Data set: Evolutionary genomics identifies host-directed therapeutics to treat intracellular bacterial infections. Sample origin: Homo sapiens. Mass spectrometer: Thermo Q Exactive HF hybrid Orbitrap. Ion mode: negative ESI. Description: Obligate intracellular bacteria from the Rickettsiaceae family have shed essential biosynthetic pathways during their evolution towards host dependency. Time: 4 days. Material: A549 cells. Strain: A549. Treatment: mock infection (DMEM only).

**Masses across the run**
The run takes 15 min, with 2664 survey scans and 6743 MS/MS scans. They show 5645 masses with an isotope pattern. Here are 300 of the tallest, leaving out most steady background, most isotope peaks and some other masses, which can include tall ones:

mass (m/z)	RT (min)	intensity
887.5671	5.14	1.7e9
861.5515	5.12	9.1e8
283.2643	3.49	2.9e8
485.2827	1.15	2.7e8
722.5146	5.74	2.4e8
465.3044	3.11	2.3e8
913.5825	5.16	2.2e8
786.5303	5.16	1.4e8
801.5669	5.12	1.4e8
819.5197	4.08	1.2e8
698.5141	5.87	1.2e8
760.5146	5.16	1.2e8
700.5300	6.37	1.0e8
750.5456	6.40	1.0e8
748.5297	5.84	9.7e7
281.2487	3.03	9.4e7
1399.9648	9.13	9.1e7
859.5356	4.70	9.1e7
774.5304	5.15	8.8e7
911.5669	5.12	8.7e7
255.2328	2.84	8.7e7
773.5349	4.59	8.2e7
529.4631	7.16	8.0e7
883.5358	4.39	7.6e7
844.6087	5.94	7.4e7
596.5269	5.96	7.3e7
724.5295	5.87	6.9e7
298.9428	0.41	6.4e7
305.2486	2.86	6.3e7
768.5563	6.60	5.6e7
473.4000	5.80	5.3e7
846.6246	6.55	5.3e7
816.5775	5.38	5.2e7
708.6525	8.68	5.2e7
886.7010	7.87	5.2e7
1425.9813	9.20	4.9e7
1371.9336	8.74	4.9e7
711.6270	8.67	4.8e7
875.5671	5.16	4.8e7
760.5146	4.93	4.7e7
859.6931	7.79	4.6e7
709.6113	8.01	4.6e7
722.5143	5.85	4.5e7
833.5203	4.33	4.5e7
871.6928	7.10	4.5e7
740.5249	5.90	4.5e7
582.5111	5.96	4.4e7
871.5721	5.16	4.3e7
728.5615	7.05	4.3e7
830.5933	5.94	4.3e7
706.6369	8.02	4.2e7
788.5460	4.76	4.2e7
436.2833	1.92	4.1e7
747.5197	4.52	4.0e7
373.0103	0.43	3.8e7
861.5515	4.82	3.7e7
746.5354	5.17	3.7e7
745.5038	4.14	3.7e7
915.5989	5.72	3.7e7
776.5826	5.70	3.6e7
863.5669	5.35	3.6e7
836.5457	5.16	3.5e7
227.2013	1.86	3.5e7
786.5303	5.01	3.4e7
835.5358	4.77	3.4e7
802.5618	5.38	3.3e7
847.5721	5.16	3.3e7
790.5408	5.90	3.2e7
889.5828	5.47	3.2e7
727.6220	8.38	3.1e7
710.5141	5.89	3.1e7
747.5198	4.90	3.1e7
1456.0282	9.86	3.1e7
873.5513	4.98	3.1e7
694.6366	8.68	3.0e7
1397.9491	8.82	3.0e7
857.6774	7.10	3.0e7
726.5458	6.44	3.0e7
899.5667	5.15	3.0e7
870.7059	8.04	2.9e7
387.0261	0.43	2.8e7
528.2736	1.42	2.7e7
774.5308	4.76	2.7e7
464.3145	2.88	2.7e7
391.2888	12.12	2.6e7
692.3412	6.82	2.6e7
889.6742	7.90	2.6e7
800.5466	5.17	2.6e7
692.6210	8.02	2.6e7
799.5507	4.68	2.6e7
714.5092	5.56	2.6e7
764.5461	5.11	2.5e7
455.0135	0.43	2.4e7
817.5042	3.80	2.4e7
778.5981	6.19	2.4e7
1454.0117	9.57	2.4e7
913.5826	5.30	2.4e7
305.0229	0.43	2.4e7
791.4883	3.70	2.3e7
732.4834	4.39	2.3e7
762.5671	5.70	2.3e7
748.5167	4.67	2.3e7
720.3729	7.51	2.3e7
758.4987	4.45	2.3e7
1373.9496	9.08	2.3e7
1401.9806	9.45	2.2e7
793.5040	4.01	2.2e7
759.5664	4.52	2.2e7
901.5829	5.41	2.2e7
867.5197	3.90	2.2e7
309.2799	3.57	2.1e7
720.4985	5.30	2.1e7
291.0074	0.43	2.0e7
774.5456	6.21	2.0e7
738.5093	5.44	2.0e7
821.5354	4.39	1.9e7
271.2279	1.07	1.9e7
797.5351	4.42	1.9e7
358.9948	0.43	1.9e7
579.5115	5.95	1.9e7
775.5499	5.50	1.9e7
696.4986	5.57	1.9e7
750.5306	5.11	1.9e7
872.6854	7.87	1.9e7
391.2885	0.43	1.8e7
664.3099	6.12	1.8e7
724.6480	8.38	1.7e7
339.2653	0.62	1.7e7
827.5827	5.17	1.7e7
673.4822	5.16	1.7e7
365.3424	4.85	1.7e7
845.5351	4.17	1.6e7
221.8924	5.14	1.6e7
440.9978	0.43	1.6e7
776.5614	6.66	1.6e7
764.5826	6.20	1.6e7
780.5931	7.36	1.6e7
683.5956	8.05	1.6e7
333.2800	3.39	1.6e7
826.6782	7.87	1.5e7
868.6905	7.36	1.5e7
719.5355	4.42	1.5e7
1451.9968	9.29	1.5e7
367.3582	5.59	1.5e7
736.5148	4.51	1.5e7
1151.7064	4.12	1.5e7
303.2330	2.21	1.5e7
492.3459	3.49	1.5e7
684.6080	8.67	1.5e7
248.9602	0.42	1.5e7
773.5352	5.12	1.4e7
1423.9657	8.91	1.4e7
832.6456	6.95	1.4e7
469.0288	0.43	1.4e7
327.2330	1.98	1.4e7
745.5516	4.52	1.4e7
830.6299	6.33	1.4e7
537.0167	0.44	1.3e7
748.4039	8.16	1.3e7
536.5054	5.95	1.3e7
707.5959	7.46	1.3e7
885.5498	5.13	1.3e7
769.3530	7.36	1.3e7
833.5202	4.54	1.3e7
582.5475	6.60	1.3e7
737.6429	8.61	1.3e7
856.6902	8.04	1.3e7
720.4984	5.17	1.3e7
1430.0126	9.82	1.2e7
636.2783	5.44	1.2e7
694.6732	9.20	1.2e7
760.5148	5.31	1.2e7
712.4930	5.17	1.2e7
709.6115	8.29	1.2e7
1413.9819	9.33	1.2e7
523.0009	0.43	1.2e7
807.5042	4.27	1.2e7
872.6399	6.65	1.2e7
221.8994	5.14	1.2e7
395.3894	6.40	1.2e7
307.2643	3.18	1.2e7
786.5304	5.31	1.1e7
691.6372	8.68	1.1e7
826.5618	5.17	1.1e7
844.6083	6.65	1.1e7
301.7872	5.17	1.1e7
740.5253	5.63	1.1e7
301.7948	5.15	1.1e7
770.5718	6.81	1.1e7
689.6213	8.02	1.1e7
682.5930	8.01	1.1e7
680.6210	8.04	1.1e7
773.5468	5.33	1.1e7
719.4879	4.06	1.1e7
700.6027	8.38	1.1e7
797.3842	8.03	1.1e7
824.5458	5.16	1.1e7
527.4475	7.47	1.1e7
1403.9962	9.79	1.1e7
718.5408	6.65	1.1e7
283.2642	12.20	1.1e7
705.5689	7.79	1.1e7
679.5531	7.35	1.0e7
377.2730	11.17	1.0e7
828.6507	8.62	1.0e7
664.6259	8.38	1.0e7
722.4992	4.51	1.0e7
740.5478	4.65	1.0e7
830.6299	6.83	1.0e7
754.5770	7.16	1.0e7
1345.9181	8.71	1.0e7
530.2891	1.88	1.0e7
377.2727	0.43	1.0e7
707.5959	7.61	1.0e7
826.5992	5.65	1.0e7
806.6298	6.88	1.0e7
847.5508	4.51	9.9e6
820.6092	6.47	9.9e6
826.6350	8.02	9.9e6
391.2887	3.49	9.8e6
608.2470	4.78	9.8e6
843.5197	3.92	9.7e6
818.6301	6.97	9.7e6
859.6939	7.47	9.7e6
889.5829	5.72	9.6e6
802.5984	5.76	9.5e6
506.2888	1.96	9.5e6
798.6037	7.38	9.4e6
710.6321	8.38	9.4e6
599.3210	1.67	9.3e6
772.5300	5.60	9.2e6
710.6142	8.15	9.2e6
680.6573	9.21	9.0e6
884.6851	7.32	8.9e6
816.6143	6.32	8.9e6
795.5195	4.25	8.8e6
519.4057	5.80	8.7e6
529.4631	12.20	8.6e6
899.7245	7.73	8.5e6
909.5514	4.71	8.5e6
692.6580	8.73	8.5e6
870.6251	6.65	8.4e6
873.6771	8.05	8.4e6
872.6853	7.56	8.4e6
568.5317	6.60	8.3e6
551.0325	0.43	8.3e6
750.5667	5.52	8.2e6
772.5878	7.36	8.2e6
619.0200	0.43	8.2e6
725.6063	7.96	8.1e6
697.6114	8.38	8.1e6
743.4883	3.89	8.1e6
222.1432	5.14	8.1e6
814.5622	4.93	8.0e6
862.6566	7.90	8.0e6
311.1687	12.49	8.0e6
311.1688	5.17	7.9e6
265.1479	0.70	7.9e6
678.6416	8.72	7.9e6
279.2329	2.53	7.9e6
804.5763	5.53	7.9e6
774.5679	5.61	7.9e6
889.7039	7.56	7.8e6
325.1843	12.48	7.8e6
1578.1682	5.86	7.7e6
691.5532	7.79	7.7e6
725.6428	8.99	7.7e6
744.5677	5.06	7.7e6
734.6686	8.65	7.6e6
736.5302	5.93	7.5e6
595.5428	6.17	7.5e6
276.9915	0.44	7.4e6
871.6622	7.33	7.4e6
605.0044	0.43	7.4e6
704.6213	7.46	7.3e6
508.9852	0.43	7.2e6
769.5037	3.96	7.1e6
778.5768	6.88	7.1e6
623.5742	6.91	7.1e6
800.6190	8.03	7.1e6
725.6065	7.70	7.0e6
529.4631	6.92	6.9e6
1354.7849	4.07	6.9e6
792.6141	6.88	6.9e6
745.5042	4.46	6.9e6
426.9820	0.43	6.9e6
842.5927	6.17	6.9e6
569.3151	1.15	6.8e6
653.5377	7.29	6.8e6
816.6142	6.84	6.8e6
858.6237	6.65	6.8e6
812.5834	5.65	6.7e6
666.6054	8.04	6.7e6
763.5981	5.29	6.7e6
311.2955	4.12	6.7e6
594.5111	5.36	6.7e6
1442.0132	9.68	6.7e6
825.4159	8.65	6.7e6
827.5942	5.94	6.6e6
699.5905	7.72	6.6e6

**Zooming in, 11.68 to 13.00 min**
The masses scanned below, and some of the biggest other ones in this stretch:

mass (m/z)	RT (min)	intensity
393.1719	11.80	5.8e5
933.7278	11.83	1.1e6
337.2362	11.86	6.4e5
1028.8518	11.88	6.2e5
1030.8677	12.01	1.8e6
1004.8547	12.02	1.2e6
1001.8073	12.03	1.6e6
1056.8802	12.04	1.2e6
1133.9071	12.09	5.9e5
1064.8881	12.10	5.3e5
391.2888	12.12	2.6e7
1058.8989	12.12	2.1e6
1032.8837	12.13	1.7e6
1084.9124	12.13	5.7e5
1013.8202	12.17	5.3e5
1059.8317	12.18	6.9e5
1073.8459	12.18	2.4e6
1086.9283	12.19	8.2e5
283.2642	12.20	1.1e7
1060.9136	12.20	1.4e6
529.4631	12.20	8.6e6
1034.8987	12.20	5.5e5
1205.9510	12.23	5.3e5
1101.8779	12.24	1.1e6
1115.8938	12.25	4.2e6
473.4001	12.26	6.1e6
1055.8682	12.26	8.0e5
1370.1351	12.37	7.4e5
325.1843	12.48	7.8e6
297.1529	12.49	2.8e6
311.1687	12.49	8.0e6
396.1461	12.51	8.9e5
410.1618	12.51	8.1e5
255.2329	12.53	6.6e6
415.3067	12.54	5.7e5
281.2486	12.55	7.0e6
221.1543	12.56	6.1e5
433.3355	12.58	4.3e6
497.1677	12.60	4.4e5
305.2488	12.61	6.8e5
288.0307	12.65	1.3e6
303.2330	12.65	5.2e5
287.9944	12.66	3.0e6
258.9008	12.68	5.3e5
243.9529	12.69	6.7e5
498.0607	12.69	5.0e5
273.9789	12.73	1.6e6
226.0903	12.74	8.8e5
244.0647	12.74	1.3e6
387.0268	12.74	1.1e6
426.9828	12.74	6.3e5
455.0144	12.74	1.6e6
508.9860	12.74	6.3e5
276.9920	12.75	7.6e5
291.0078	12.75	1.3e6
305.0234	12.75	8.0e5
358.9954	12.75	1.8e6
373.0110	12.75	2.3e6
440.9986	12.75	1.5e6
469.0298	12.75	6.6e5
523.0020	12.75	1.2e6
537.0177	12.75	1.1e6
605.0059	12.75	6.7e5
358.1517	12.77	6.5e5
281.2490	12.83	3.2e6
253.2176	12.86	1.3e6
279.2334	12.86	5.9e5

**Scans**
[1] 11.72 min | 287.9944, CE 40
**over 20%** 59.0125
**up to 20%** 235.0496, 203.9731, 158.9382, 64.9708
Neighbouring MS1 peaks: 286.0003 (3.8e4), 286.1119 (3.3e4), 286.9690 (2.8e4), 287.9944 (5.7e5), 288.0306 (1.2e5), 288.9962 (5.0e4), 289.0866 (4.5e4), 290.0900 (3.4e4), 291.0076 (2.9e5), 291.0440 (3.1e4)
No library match. Candidate ion formulas, none certain: C8H6N3O7S- 0.08.

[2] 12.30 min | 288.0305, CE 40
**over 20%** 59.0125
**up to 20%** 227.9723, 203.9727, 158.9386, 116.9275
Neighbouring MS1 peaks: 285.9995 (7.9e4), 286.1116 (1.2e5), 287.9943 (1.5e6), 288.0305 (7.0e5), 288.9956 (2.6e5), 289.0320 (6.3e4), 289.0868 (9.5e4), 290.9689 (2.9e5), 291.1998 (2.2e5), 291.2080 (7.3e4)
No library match. Candidate ion formulas, none certain: C9H10N3O6S- 0.25. The spectrum may be mixed.

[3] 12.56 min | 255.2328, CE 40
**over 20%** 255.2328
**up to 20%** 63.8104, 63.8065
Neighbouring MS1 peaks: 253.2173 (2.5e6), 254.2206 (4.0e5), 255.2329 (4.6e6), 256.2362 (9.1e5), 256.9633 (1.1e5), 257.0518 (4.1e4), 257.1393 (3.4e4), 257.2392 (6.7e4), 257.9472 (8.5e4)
Ion formula probably C16H31O2-. A better scan would help confirm this.

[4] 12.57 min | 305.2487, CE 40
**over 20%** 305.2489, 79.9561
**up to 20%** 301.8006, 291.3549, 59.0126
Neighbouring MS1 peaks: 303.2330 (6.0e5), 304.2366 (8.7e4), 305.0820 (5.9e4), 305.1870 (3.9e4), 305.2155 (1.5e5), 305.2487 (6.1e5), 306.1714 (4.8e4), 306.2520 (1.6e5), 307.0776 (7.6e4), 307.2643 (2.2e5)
Ion formula probably C20H33O2-. A better scan would help confirm this.

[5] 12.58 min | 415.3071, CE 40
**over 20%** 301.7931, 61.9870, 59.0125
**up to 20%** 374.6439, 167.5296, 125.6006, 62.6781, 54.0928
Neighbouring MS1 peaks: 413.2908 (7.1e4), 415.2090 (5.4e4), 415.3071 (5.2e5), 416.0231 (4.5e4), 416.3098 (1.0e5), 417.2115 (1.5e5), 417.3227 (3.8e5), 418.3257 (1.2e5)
Ion formula probably C23H43O6-. A better scan would help confirm this. Some main peaks are unassigned, so the spectrum may be mixed.

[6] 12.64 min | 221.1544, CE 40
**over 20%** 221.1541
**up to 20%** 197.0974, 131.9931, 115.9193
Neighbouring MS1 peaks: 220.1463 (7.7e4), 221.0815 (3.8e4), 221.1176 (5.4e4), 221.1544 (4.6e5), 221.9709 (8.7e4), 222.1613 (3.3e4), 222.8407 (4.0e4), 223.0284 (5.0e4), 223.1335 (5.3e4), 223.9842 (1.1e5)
Ion formula probably C14H21O2-. A better scan would help confirm this.

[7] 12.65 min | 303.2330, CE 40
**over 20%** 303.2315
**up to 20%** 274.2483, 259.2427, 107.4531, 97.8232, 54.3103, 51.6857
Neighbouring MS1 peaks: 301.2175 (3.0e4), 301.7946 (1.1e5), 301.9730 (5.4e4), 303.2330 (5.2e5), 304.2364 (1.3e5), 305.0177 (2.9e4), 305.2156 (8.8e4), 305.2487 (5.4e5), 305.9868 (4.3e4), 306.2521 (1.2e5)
Composition C20H31O2-; not identified further. A better scan would help confirm this.

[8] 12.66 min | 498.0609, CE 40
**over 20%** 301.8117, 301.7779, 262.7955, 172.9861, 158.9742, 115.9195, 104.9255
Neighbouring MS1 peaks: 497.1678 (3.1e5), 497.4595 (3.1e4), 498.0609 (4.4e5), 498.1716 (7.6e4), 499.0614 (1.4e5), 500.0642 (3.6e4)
Reads as inorganic or metal-containing ion.

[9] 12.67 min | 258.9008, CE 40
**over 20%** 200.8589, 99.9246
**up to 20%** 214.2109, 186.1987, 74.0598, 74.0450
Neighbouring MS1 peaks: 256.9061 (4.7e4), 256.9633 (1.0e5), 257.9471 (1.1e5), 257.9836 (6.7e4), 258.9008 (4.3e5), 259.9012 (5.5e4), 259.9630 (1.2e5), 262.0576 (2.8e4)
Reads as inorganic or metal-containing ion.

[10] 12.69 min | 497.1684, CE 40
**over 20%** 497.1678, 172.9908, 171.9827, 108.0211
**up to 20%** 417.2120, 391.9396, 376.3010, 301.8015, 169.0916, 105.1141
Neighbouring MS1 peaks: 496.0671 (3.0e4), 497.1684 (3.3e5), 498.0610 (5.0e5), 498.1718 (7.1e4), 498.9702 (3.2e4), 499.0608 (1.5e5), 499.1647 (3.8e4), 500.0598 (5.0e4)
C24H33O7S2-; most likely C24H34O7S2 as [M-H]-. No structure assigned. Likely class: Benzene and substituted derivatives. A better scan would help confirm this.
Chance of each structure for C24H34O7S2 [M-H]-:
4-dodecyl-2-(4-sulfophenoxy)benzenesulfonic acid, CCCCCCCCCCCCc1ccc(S(=O)(=O)O)c(Oc2ccc(S(=O)(=O)O)cc2)c1, p=0.20
2-dodecyl-4-(4-sulfophenoxy)benzenesulfonic acid, CCCCCCCCCCCCc1cc(Oc2ccc(S(=O)(=O)O)cc2)ccc1S(=O)(=O)O, p=0.06
2-dodecyl-6-(4-sulfophenoxy)benzenesulfonic acid, CCCCCCCCCCCCc1cccc(Oc2ccc(S(=O)(=O)O)cc2)c1S(=O)(=O)O, p=0.06
2-dodecyl-3-(2-sulfophenoxy)benzenesulfonic acid, CCCCCCCCCCCCc1c(Oc2ccccc2S(=O)(=O)O)cccc1S(=O)(=O)O, p=0.05
5-dodecyl-2-(4-sulfophenoxy)benzenesulfonic acid, CCCCCCCCCCCCc1ccc(Oc2ccc(S(=O)(=O)O)cc2)c(S(=O)(=O)O)c1, p=0.03
not listed, p=0.60
Peaks:
108.0211 = C6H4O2-•
171.9827 = C6H4O4S-•
172.9908 = C6H5O4S-
497.1678 = precursor

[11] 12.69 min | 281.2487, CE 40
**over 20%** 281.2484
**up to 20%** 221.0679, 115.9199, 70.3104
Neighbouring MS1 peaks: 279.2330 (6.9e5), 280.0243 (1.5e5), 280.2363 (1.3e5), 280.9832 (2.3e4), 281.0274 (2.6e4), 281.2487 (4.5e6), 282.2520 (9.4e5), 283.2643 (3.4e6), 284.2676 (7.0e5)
Ion formula probably C18H33O2-. A better scan would help confirm this.

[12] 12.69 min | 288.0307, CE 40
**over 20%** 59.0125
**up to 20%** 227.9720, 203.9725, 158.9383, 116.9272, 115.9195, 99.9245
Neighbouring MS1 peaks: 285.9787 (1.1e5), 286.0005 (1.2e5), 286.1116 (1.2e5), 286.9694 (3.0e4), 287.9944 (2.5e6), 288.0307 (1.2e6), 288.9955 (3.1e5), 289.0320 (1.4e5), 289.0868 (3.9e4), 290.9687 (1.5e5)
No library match. Candidate ion formulas, none certain: C9H10N3O6S- 0.10. The spectrum may be mixed.

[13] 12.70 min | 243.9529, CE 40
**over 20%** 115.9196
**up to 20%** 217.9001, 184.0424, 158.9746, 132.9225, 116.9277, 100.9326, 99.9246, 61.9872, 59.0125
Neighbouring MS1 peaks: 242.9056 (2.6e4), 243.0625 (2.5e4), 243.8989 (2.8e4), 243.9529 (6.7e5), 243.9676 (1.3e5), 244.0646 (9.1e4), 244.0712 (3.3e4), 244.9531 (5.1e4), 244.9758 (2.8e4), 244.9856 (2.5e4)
Reads as inorganic or metal-containing ion.

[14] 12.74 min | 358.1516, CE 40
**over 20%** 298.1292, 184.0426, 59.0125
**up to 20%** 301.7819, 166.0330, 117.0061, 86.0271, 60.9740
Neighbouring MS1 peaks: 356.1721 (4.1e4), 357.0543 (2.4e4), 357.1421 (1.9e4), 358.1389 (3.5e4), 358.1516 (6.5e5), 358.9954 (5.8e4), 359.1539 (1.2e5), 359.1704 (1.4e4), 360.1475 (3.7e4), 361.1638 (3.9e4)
Ion formula probably C16H24NO8-.

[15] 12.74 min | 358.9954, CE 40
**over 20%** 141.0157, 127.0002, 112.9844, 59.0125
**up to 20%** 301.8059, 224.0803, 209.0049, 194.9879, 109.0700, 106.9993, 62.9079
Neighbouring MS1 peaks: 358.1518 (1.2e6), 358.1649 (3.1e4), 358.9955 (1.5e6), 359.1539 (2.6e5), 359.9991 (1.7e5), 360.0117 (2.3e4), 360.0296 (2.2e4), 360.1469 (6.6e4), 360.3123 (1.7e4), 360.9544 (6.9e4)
Probably not a sample metabolite as such: salt cluster ion, C8H9O8F3Na3-.

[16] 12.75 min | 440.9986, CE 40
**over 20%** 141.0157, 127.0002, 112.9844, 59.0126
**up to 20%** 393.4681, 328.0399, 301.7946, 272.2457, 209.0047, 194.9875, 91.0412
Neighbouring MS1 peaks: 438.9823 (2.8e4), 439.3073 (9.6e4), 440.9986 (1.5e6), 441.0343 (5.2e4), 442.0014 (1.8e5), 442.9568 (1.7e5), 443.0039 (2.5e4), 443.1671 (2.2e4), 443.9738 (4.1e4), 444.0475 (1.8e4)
Probably not a sample metabolite as such: salt cluster ion, C10H12O10F3Na4-.

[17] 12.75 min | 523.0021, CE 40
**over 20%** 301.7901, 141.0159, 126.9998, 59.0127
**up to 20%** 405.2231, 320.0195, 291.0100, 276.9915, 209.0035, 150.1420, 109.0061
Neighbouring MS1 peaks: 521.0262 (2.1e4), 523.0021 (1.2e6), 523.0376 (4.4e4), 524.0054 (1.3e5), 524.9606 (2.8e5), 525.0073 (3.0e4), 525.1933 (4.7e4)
Probably not a sample metabolite as such: salt cluster ion, C12H15O12F3Na5-. A better scan would help confirm this.

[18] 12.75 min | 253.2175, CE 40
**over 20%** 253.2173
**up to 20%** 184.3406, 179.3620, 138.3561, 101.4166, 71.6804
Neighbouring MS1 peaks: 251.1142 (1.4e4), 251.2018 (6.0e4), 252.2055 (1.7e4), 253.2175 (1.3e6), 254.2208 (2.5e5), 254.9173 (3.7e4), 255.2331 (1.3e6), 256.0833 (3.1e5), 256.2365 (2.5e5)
Ion formula probably C16H29O2-. A better scan would help confirm this.

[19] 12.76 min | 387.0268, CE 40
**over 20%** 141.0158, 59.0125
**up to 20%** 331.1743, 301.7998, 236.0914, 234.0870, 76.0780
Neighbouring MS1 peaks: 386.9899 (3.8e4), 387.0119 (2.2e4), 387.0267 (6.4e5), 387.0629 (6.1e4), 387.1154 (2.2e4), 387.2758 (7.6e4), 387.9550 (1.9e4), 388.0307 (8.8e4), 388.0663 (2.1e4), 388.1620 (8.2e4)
Probably not a sample metabolite as such: salt cluster ion, C10H15O10Na4-. A better scan would help confirm this.

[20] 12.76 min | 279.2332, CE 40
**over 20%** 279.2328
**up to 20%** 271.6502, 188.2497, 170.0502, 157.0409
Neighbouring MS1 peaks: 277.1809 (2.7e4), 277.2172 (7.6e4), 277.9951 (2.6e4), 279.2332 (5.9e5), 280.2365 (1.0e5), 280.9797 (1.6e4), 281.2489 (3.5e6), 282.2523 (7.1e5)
Ion formula probably C18H31O2-. A better scan would help confirm this.

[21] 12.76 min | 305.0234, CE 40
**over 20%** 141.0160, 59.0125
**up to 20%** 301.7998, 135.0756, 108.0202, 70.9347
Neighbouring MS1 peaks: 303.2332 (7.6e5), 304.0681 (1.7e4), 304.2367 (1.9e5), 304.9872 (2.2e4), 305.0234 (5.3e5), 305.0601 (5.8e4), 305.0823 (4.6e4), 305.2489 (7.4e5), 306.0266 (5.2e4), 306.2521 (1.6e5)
Probably not a sample metabolite as such: salt cluster ion, C8H12O8Na3-. A better scan would help confirm this. The spectrum may be mixed.

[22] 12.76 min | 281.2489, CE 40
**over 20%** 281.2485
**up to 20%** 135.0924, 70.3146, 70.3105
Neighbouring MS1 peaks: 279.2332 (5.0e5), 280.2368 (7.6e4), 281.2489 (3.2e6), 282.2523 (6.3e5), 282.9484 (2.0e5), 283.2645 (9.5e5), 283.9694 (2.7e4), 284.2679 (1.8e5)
Ion formula probably C18H33O2-. A better scan would help confirm this.

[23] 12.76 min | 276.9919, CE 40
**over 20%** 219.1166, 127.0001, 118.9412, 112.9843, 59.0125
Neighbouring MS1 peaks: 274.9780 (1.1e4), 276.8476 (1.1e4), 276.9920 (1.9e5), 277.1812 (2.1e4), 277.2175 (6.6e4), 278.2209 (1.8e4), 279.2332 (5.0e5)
Probably not a sample metabolite as such: magnesium adduct ion, MgC15H6O2Cl-.

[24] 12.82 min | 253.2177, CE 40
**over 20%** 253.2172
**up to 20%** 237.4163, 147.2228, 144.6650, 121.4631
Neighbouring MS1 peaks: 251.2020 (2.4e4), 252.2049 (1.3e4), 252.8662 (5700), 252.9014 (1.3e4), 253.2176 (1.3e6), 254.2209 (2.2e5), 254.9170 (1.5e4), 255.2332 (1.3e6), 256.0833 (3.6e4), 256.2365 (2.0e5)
Ion formula probably C16H29O2-. A better scan would help confirm this.

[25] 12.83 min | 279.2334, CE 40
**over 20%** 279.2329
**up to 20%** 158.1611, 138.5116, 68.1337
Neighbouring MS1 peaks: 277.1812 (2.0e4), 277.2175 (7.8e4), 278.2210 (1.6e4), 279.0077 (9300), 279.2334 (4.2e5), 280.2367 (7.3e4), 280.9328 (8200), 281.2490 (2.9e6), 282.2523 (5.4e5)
Ion formula probably C18H31O2-. A better scan would help confirm this.

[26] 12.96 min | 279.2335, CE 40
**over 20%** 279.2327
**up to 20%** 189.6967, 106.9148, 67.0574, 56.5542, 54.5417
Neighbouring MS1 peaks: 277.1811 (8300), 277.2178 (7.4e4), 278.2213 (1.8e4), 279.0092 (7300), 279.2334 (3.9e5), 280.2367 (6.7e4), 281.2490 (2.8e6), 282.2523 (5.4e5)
Ion formula probably C18H31O2-. A better scan would help confirm this.

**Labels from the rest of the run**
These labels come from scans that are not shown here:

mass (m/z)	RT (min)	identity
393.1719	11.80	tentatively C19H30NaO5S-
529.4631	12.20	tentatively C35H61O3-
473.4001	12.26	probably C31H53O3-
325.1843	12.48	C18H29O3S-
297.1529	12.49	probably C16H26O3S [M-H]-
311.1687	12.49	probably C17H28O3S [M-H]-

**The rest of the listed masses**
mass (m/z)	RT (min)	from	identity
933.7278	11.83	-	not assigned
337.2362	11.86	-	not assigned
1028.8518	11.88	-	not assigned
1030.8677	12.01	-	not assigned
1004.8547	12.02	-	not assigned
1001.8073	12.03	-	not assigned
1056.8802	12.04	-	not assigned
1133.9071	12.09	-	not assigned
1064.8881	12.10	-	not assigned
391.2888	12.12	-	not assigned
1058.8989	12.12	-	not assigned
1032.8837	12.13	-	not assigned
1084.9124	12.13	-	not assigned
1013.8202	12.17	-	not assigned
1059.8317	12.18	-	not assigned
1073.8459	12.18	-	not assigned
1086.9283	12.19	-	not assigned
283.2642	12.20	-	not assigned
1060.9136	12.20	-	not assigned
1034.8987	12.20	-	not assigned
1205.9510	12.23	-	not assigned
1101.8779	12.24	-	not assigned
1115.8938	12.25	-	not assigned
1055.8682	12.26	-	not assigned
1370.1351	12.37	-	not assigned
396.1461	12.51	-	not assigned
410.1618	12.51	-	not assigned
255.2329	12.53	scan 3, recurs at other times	tentatively C16H31O2- (perhaps background, or a peak's tail)
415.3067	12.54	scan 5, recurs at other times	tentatively C23H43O6- (the spectrum may be mixed) (perhaps background, or a peak's tail)
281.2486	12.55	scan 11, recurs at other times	tentatively C18H33O2- (perhaps background, or a peak's tail)
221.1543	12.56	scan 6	tentatively C14H21O2-
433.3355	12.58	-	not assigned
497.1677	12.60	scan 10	probably C24H34O7S2 [M-H]-
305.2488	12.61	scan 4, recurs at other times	tentatively C20H33O2- (perhaps background, or a peak's tail)
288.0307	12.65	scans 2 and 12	not assigned
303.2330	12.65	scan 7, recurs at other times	probably C20H31O2- (perhaps background, or a peak's tail)
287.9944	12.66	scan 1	not assigned
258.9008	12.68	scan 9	probably an inorganic or metal-containing ion
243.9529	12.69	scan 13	probably an inorganic or metal-containing ion
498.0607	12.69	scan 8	probably an inorganic or metal-containing ion
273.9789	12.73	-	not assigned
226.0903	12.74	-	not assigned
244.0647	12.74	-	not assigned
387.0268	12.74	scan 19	probably a salt cluster ion
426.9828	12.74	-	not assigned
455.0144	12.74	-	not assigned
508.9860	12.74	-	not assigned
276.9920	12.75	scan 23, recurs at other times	probably a magnesium adduct ion (perhaps background, or a peak's tail)
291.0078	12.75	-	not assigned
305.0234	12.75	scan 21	probably a salt cluster ion
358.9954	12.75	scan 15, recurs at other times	probably a salt cluster ion (perhaps background, or a peak's tail)
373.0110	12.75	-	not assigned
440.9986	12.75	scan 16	probably a salt cluster ion
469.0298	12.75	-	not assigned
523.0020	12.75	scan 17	probably a salt cluster ion
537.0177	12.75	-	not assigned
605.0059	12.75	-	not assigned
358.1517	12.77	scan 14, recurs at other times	tentatively C16H24NO8- (perhaps background, or a peak's tail)
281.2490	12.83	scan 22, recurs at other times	tentatively C18H33O2- (perhaps background, or a peak's tail)
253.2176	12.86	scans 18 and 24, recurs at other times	tentatively C16H29O2- (perhaps background, or a peak's tail)
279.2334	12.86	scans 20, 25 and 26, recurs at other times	tentatively C18H31O2- (perhaps background, or a peak's tail)